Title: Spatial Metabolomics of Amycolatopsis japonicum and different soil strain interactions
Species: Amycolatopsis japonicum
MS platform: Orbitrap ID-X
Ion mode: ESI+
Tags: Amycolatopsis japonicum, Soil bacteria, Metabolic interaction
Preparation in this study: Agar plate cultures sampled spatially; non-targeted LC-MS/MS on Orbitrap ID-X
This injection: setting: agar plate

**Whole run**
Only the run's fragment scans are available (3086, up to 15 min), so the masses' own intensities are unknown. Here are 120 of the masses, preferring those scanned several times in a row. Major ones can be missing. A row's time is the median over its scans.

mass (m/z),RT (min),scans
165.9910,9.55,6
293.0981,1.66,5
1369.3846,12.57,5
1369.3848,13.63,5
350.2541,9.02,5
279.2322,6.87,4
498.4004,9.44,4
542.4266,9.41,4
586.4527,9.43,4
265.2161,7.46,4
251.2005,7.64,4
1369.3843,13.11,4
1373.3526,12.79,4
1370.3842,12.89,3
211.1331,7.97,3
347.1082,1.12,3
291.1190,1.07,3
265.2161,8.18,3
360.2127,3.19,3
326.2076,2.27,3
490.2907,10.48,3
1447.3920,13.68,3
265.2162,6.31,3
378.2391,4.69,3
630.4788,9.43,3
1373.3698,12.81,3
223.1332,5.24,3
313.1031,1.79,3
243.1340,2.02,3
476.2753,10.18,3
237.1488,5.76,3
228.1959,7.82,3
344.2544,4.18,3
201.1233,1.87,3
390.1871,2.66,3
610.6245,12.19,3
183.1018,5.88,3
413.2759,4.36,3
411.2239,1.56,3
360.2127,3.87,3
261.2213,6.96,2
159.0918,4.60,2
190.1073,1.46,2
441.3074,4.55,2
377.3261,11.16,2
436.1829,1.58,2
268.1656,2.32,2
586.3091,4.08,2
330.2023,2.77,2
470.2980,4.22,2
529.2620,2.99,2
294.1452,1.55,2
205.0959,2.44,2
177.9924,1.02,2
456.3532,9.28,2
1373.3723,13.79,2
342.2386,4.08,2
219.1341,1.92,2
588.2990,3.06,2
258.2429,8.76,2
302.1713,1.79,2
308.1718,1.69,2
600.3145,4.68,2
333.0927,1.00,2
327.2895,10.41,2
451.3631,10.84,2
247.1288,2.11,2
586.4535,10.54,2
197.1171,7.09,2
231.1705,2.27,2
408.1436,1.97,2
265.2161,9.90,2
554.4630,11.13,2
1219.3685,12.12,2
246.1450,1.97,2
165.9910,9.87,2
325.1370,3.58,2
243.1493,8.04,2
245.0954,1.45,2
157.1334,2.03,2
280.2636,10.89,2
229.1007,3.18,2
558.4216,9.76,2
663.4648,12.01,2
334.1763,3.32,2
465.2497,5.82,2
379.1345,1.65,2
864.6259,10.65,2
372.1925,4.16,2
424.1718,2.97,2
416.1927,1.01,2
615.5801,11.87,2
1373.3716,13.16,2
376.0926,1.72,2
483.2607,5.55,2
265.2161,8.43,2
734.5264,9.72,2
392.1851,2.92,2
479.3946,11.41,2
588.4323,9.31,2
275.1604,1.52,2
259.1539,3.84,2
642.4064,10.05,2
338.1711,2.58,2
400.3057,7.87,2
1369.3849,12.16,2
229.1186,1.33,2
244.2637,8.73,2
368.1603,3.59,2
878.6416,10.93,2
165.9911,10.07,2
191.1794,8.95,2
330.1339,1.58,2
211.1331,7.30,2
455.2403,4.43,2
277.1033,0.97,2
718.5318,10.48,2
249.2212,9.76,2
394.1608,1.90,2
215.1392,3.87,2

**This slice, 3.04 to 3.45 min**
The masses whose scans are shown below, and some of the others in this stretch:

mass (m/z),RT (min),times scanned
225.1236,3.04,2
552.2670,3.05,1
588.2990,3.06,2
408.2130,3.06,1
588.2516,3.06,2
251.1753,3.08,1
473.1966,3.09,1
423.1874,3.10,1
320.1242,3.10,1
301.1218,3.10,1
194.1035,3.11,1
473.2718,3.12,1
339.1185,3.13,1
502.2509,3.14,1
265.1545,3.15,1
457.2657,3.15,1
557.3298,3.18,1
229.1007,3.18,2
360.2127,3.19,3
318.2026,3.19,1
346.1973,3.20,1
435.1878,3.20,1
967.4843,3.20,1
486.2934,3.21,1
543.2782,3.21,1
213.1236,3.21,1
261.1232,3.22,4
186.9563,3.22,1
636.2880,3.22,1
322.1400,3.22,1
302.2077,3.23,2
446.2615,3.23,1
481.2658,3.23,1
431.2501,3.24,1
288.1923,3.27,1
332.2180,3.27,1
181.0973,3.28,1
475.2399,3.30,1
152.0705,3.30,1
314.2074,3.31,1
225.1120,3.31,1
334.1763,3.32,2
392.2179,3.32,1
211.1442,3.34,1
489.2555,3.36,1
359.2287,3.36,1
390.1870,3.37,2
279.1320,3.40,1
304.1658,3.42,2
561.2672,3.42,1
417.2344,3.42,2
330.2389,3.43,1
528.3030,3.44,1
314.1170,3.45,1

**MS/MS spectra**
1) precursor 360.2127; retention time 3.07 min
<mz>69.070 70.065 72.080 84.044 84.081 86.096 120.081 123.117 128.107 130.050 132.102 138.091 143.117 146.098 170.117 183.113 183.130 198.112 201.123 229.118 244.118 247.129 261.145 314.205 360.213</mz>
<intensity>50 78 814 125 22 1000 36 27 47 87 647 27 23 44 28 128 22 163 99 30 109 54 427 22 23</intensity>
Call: C16H30N3O6+; most likely C16H29N3O6 as [M+H]+. No structure assigned. Class: Carboxylic acids and derivatives.
Fragment ions: 360.213 C16H30N3O6+ (precursor); 261.145 C11H21N2O5+; 247.129 C10H19N2O5+; 244.118 C11H18NO5+; 201.123 C9H17N2O3+; 198.112 C10H16NO3+; 183.113 C9H15N2O2+; 132.102 C6H14NO2+; 130.050 C5H8NO3+; 128.107 C7H14NO+; 86.096 C5H12N+; 84.044 C4H6NO+; 72.080 C4H10N+; 70.065 C4H8N+; 69.070 C5H9+

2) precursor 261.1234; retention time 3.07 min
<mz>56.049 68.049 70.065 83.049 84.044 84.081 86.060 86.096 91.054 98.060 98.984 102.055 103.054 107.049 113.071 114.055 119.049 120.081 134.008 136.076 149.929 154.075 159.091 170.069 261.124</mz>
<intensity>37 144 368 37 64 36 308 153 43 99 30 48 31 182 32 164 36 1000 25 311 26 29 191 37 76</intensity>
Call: C14H17N2O3+; most likely C14H16N2O3 as [M+H]+. No structure assigned. Class: Carboxylic acids and derivatives.
Fragment ions: 261.124 C14H17N2O3+ (precursor); 159.091 C10H11N2+; 136.076 C8H10NO+; 120.081 C8H10N+; 114.055 C5H8NO2+; 107.049 C7H7O+; 102.055 C4H8NO2+; 98.060 C5H8NO+; 91.054 C7H7+; 86.096 C5H12N+; 86.060 C4H8NO+; 84.044 C4H6NO+; 70.065 C4H8N+; 68.049 C4H6N+

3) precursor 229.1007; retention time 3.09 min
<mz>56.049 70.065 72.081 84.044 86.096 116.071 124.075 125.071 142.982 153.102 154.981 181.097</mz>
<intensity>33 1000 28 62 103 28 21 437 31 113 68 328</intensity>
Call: Composition C10H17N2O2S+; not identified further. Class: Carboxylic acids and derivatives.
Fragment ions: 181.097 C9H13N2O2+; 153.102 C8H13N2O+; 125.071 C6H9N2O+; 86.096 C5H12N+; 84.044 C4H6NO+; 70.065 C4H8N+

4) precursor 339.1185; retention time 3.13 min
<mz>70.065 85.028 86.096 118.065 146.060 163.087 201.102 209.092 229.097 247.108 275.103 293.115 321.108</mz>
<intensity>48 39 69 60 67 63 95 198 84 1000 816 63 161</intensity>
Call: C15H19N2O7+; most likely C15H18N2O7 as [M+H]+. No structure assigned. Class: Carboxylic acids and derivatives.
Fragment ions: 321.108 C15H17N2O6+; 275.103 C14H15N2O4+; 247.108 C13H15N2O3+; 229.097 C13H13N2O2+; 209.092 C10H13N2O3+; 201.102 C12H13N2O+; 146.060 C9H8NO+; 118.065 C8H8N+; 86.096 C5H12N+; 70.065 C4H8N+

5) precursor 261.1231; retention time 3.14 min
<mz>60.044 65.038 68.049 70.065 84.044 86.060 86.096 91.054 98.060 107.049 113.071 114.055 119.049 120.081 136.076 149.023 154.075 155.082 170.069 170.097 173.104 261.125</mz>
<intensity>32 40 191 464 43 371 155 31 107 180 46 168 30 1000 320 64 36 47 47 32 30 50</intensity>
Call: C14H17N2O3+; most likely C14H16N2O3 as [M+H]+. No structure assigned. Class: Carboxylic acids and derivatives.
Fragment ions: 261.125 C14H17N2O3+ (precursor); 155.082 C7H11N2O2+; 149.023 C8H5O3+; 136.076 C8H10NO+; 120.081 C8H10N+; 114.055 C5H8NO2+; 113.071 C5H9N2O+; 107.049 C7H7O+; 98.060 C5H8NO+; 86.096 C5H12N+; 86.060 C4H8NO+; 84.044 C4H6NO+; 70.065 C4H8N+; 68.049 C4H6N+

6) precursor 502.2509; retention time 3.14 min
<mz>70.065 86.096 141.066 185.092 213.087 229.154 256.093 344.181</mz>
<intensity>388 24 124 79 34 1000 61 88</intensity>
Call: C21H36N5O9+; most likely C21H35N5O9 as [M+H]+. No structure assigned.
Fragment ions: 344.181 C15H26N3O6+; 256.093 C10H14N3O5+; 229.154 C11H21N2O3+; 185.092 C8H13N2O3+; 141.066 C6H9N2O2+; 70.065 C4H8N+

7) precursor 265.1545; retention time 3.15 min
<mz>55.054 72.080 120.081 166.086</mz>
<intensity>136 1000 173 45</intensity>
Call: [M+H]+ of C14H20N2O3; probably Valylphenylalanine, CC(C)C(N)C(=O)NC(Cc1ccccc1)C(=O)O or a near isomer. Class: Carboxylic acids and derivatives.
Fragment ions: 166.086 C9H12NO2+; 120.081 C8H10N+; 72.080 C4H10N+; 55.054 C4H7+

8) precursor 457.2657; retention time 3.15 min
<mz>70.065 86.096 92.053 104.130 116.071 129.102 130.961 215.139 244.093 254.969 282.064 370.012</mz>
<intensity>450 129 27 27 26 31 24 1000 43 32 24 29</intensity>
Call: C21H37N4O7+; most likely C21H36N4O7 as [M+H]+. No structure assigned. Class: Polypeptides.
Candidates for C21H36N4O7 [M+H]+, with the chance of each: CCC(C)C(NC(=O)C(N)CCC(=O)O)C(=O)N1CCCC1C(=O)NC(C(=O)O)C(C)C (in silico): 0.07; CC(C)CC(NC(=O)C(N)CCC(=O)O)C(=O)N1CCCC1C(=O)NC(C(=O)O)C(C)C (in silico): 0.04; other: 0.89
Fragment ions: 244.093 C9H14N3O5+; 215.139 C10H19N2O3+; 86.096 C5H12N+; 70.065 C4H8N+

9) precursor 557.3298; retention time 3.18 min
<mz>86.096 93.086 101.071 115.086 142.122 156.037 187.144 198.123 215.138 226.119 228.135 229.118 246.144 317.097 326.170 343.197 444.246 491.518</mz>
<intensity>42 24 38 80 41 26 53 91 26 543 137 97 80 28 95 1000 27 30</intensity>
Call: C25H45N6O8+; most likely C25H44N6O8 as [M+H]+. No structure assigned. Class: Polypeptides.
Fragment ions: 343.197 C15H27N4O5+; 326.170 C15H24N3O5+; 246.144 C10H20N3O4+; 226.119 C10H16N3O3+; 198.123 C9H16N3O2+; 187.144 C9H19N2O2+; 142.122 C8H16NO+; 115.086 C5H11N2O+; 86.096 C5H12N+

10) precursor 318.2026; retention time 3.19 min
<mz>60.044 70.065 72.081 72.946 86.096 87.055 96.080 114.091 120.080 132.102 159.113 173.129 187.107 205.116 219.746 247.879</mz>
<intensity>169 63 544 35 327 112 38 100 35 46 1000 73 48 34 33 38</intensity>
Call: C14H28N3O5+; most likely C14H27N3O5 as [M+H]+. No structure assigned. Class: Carboxylic acids and derivatives.
Candidates for C14H27N3O5 [M+H]+, with the chance of each: Ser-Val-Leu, CC(C)CC(NC(=O)C(NC(=O)C(N)CO)C(C)C)C(=O)O: 0.12; Ser-Leu-Val, CC(C)CC(NC(=O)C(N)CO)C(=O)NC(C(=O)O)C(C)C: 0.06; Ser-Val-Ile, CCC(C)C(NC(=O)C(NC(=O)C(N)CO)C(C)C)C(=O)O: 0.04; other: 0.78
Fragment ions: 187.107 C8H15N2O3+; 173.129 C8H17N2O2+; 159.113 C7H15N2O2+; 132.102 C6H14NO2+; 114.091 C6H12NO+; 87.055 C3H7N2O+; 86.096 C5H12N+; 72.081 C4H10N+; 70.065 C4H8N+; 60.044 C2H6NO+

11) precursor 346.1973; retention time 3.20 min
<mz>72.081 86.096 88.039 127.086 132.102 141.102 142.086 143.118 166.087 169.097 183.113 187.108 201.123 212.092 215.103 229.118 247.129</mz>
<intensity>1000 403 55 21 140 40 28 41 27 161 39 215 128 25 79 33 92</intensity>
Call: C15H28N3O6+; most likely C15H27N3O6 as [M+H]+. No structure assigned. Class: Polypeptides.
Candidates for C15H27N3O6 [M+H]+, with the chance of each: Val-Asp-Ile, CCC(C)C(NC(=O)C(CC(=O)O)NC(=O)C(N)C(C)C)C(=O)O: 0.09; Val-Asp-Leu, CC(C)CC(NC(=O)C(CC(=O)O)NC(=O)C(N)C(C)C)C(=O)O: 0.07; other: 0.84
Fragment ions: 247.129 C10H19N2O5+; 215.103 C9H15N2O4+; 201.123 C9H17N2O3+; 187.108 C8H15N2O3+; 169.097 C8H13N2O2+; 143.118 C7H15N2O+; 141.102 C7H13N2O+; 132.102 C6H14NO2+; 88.039 C3H6NO2+; 86.096 C5H12N+; 72.081 C4H10N+

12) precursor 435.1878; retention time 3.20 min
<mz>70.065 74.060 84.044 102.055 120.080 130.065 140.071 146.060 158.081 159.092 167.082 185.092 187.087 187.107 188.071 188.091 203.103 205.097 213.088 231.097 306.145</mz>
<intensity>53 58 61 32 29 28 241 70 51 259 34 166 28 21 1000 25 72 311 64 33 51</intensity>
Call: C20H27N4O7+; most likely C20H26N4O7 as [M+H]+. No structure assigned.
Candidates for C20H26N4O7 [M+H]+, with the chance of each: CC(O)C(NC(=O)C(N)CCC(=O)O)C(=O)NC(Cc1c[nH]c2ccccc12)C(=O)O: 0.45; other: 0.55
Fragment ions: 306.145 C15H20N3O4+; 205.097 C11H13N2O2+; 203.103 C8H15N2O4+; 188.071 C11H10NO2+; 185.092 C8H13N2O3+; 159.092 C10H11N2+; 158.081 C7H12NO3+; 146.060 C9H8NO+; 140.071 C7H10NO2+; 84.044 C4H6NO+; 74.060 C3H8NO+; 70.065 C4H8N+

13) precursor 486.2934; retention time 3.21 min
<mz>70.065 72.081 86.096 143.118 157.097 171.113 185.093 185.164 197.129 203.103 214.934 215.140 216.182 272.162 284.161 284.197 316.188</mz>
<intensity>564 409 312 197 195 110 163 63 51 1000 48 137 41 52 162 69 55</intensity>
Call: Small ions: 157.097 C7H13N2O2+, 143.118 C7H15N2O+, 86.096 C5H12N+, 72.081 C4H10N+, 70.065 C4H8N+. Commonly read as 86.096 (leucine or isoleucine immonium), 70.065 (proline immonium), though other structures fit. No formula scored well. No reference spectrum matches.

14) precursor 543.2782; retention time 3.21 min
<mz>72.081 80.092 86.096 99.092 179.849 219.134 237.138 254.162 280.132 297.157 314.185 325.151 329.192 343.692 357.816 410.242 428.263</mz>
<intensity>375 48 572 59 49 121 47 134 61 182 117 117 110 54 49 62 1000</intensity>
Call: Small ions: 99.092 C5H11N2+, 86.096 C5H12N+, 72.081 C4H10N+. Commonly read as 86.096 (leucine or isoleucine immonium), though other structures fit. No formula scored well. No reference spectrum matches.

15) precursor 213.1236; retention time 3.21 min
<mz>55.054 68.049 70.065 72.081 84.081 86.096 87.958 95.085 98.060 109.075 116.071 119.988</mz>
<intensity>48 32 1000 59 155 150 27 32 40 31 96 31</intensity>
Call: C10H17N2O3+; most likely C10H16N2O3 as [M+H]+. No structure assigned. Class: Carboxylic acids and derivatives.
Candidates for C10H16N2O3 [M+H]+, with the chance of each: Pro-Pro, O=C(O)C1CCCN1C(=O)C1CCCN1: 0.35; other: 0.65
Fragment ions: 116.071 C5H10NO2+; 86.096 C5H12N+; 84.081 C5H10N+; 72.081 C4H10N+; 70.065 C4H8N+; 55.054 C4H7+

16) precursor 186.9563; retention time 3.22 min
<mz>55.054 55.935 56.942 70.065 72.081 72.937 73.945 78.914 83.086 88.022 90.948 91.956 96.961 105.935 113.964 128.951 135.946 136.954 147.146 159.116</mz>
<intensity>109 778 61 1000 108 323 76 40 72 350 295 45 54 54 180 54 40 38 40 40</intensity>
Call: Likely inorganic or metal-containing ion.

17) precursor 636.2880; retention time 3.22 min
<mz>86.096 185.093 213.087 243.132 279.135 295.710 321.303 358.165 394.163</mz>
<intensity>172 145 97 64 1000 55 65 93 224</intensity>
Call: C29H42N5O11+; most likely C29H41N5O11 as [M+H]+. No structure assigned.

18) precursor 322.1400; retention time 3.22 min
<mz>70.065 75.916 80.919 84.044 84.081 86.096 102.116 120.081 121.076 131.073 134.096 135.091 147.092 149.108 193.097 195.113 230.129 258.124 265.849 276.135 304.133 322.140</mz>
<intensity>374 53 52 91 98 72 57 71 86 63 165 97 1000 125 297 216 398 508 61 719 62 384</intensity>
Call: C15H20N3O5+; most likely C15H19N3O5 as [M+H]+. No structure assigned. Class: Carboxylic acids and derivatives.
Fragment ions: 322.140 C15H20N3O5+ (precursor); 276.135 C14H18N3O3+; 258.124 C14H16N3O2+; 230.129 C13H16N3O+; 195.113 C10H15N2O2+; 193.097 C10H13N2O2+; 149.108 C9H13N2+; 147.092 C9H11N2+; 135.091 C8H11N2+; 134.096 C9H12N+; 121.076 C7H9N2+; 120.081 C8H10N+; 86.096 C5H12N+; 84.081 C5H10N+; 84.044 C4H6NO+; 70.065 C4H8N+

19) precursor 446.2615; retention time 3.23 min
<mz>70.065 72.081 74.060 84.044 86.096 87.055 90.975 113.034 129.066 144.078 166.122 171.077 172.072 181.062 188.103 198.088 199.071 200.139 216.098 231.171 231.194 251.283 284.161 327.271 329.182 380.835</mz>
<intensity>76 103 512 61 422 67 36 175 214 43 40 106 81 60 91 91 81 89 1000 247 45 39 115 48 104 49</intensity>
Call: C19H36N5O7+; most likely C19H35N5O7 as [M+H]+. No structure assigned. This scan alone may not settle the call.
Fragment ions: 329.182 C14H25N4O5+; 284.161 C15H24O5+•; 216.098 C8H14N3O4+; 200.139 C9H18N3O2+; 199.071 C8H11N2O4+; 198.088 C8H12N3O3+; 188.103 C7H14N3O3+; 172.072 C6H10N3O3+; 171.077 C7H11N2O3+; 166.122 C10H16NO+; 129.066 C5H9N2O2+; 113.034 C4H5N2O2+; 87.055 C3H7N2O+; 86.096 C5H12N+; 84.044 C4H6NO+; 74.060 C3H8NO+; 72.081 C4H10N+; 70.065 C4H8N+

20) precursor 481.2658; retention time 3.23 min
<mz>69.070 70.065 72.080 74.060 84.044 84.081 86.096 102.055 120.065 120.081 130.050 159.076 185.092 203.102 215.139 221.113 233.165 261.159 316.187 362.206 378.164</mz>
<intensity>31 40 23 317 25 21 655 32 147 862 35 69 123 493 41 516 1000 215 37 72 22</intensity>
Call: C23H37N4O7+; most likely C23H36N4O7 as [M+H]+. No structure assigned. Class: Polypeptides.
Candidates for C23H36N4O7 [M+H]+, with the chance of each: CCC(C)C(NC(=O)C(N)Cc1ccccc1)C(=O)NC(C(=O)NC(C(=O)O)C(C)O)C(C)O (in silico): 0.13; other: 0.87
Fragment ions: 362.206 C19H28N3O4+; 261.159 C15H21N2O2+; 233.165 C14H21N2O+; 221.113 C8H17N2O5+; 215.139 C10H19N2O3+; 203.102 C8H15N2O4+; 185.092 C8H13N2O3+; 159.076 C6H11N2O3+; 120.081 C8H10N+; 120.065 C4H10NO3+; 86.096 C5H12N+; 74.060 C3H8NO+; 70.065 C4H8N+

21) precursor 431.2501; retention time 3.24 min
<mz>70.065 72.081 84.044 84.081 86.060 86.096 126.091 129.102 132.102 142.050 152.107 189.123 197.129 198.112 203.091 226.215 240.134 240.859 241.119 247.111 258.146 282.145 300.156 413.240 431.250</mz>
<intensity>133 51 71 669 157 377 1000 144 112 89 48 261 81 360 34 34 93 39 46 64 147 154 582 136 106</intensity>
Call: C19H35N4O7+; most likely C19H34N4O7 as [M+H]+. No structure assigned. Class: Carboxylic acids and derivatives.
Fragment ions: 431.250 C19H35N4O7+ (precursor); 413.240 C19H33N4O6+; 300.156 C15H24O6+•; 241.119 C11H17N2O4+; 240.134 C11H18N3O3+; 198.112 C10H16NO3+; 197.129 C10H17N2O2+; 189.123 C8H17N2O3+; 152.107 C9H14NO+; 142.050 C6H8NO3+; 132.102 C6H14NO2+; 129.102 C6H13N2O+; 126.091 C7H12NO+; 86.096 C5H12N+; 86.060 C4H8NO+; 84.081 C5H10N+; 84.044 C4H6NO+; 72.081 C4H10N+; 70.065 C4H8N+

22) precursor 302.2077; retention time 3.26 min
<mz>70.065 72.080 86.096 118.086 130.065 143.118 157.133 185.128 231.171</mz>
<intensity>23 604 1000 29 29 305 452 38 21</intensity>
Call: Tentatively Ala-Ile-Val, CCC(C)C(NC(=O)C(C)N)C(=O)NC(C(=O)O)C(C)C or a related isomer (C14H27N3O4, [M+H]+).
Fragment ions: 157.133 C8H17N2O+; 143.118 C7H15N2O+; 86.096 C5H12N+; 72.080 C4H10N+

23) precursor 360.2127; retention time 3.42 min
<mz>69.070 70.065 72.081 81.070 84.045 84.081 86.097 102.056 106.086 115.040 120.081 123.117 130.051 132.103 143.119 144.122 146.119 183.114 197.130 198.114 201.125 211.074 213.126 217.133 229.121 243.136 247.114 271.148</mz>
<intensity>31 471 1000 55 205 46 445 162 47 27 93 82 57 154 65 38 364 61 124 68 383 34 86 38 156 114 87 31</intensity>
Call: C16H30N3O6+; most likely C16H29N3O6 as [M+H]+. No structure assigned.
Candidates for C16H29N3O6 [M+H]+, with the chance of each: Val-Glu-Ile, CCC(C)C(NC(=O)C(CCC(=O)O)NC(=O)C(N)C(C)C)C(=O)O: 0.07; Glu-Val-Ile, CCC(C)C(NC(=O)C(NC(=O)C(N)CCC(=O)O)C(C)C)C(=O)O: 0.03; other: 0.90
Fragment ions: 243.136 C14H17N3O+•; 229.121 C13H15N3O+•; 132.103 C6H14NO2+; 130.051 C5H8NO3+; 123.117 C9H15+; 120.081 C8H10N+; 106.086 C4H12NO2+; 102.056 C4H8NO2+; 86.097 C5H12N+; 84.081 C5H10N+; 84.045 C4H6NO+; 81.070 C6H9+; 72.081 C4H10N+; 70.065 C4H8N+

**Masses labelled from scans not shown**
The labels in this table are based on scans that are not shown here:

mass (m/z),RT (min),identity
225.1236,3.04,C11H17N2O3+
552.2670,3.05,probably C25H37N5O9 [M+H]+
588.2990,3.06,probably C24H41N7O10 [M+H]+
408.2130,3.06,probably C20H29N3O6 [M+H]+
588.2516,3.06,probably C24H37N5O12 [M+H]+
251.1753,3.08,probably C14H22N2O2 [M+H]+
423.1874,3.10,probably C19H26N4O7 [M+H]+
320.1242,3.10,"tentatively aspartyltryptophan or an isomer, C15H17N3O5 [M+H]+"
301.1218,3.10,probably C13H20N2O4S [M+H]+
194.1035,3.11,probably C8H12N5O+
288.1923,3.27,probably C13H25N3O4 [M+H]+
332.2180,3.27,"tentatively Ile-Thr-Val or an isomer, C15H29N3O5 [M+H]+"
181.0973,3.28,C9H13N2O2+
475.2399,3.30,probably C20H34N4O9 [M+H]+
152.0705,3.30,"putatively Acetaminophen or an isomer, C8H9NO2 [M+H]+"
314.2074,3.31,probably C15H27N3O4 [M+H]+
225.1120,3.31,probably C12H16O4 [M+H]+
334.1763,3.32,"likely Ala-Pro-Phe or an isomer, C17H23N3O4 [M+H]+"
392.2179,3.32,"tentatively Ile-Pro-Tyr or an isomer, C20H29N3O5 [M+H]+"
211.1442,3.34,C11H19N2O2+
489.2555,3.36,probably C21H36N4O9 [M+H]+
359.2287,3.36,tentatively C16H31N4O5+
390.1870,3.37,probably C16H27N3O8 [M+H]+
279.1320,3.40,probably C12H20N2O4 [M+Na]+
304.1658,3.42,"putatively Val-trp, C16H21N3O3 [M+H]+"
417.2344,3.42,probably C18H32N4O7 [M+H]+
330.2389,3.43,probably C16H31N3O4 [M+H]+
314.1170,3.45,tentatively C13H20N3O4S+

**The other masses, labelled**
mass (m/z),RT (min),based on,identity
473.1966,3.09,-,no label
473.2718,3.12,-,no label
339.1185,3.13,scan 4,probably C15H18N2O7 [M+H]+
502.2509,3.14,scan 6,probably C21H35N5O9 [M+H]+
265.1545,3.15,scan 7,"likely Valylphenylalanine or an isomer, C14H20N2O3 [M+H]+"
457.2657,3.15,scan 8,probably C21H36N4O7 [M+H]+
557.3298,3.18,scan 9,probably C25H44N6O8 [M+H]+
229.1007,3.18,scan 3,C10H17N2O2S+
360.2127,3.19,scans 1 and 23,probably C16H29N3O6 [M+H]+
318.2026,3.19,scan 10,probably C14H27N3O5 [M+H]+
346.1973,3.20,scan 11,probably C15H27N3O6 [M+H]+
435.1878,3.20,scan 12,probably C20H26N4O7 [M+H]+
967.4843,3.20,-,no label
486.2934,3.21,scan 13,no label
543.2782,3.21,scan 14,no label
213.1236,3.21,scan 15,probably C10H16N2O3 [M+H]+
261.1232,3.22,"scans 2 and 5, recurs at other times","probably C14H16N2O3 [M+H]+ (perhaps background, or a peak's tail)"
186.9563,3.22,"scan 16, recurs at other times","probably an inorganic or metal-containing ion (perhaps background, or a peak's tail)"
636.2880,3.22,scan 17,probably C29H41N5O11 [M+H]+
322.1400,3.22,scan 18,probably C15H19N3O5 [M+H]+
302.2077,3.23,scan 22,"tentatively Ala-Ile-Val or an isomer, C14H27N3O4 [M+H]+"
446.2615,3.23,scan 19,probably C19H35N5O7 [M+H]+
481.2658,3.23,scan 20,probably C23H36N4O7 [M+H]+
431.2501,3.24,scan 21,probably C19H34N4O7 [M+H]+
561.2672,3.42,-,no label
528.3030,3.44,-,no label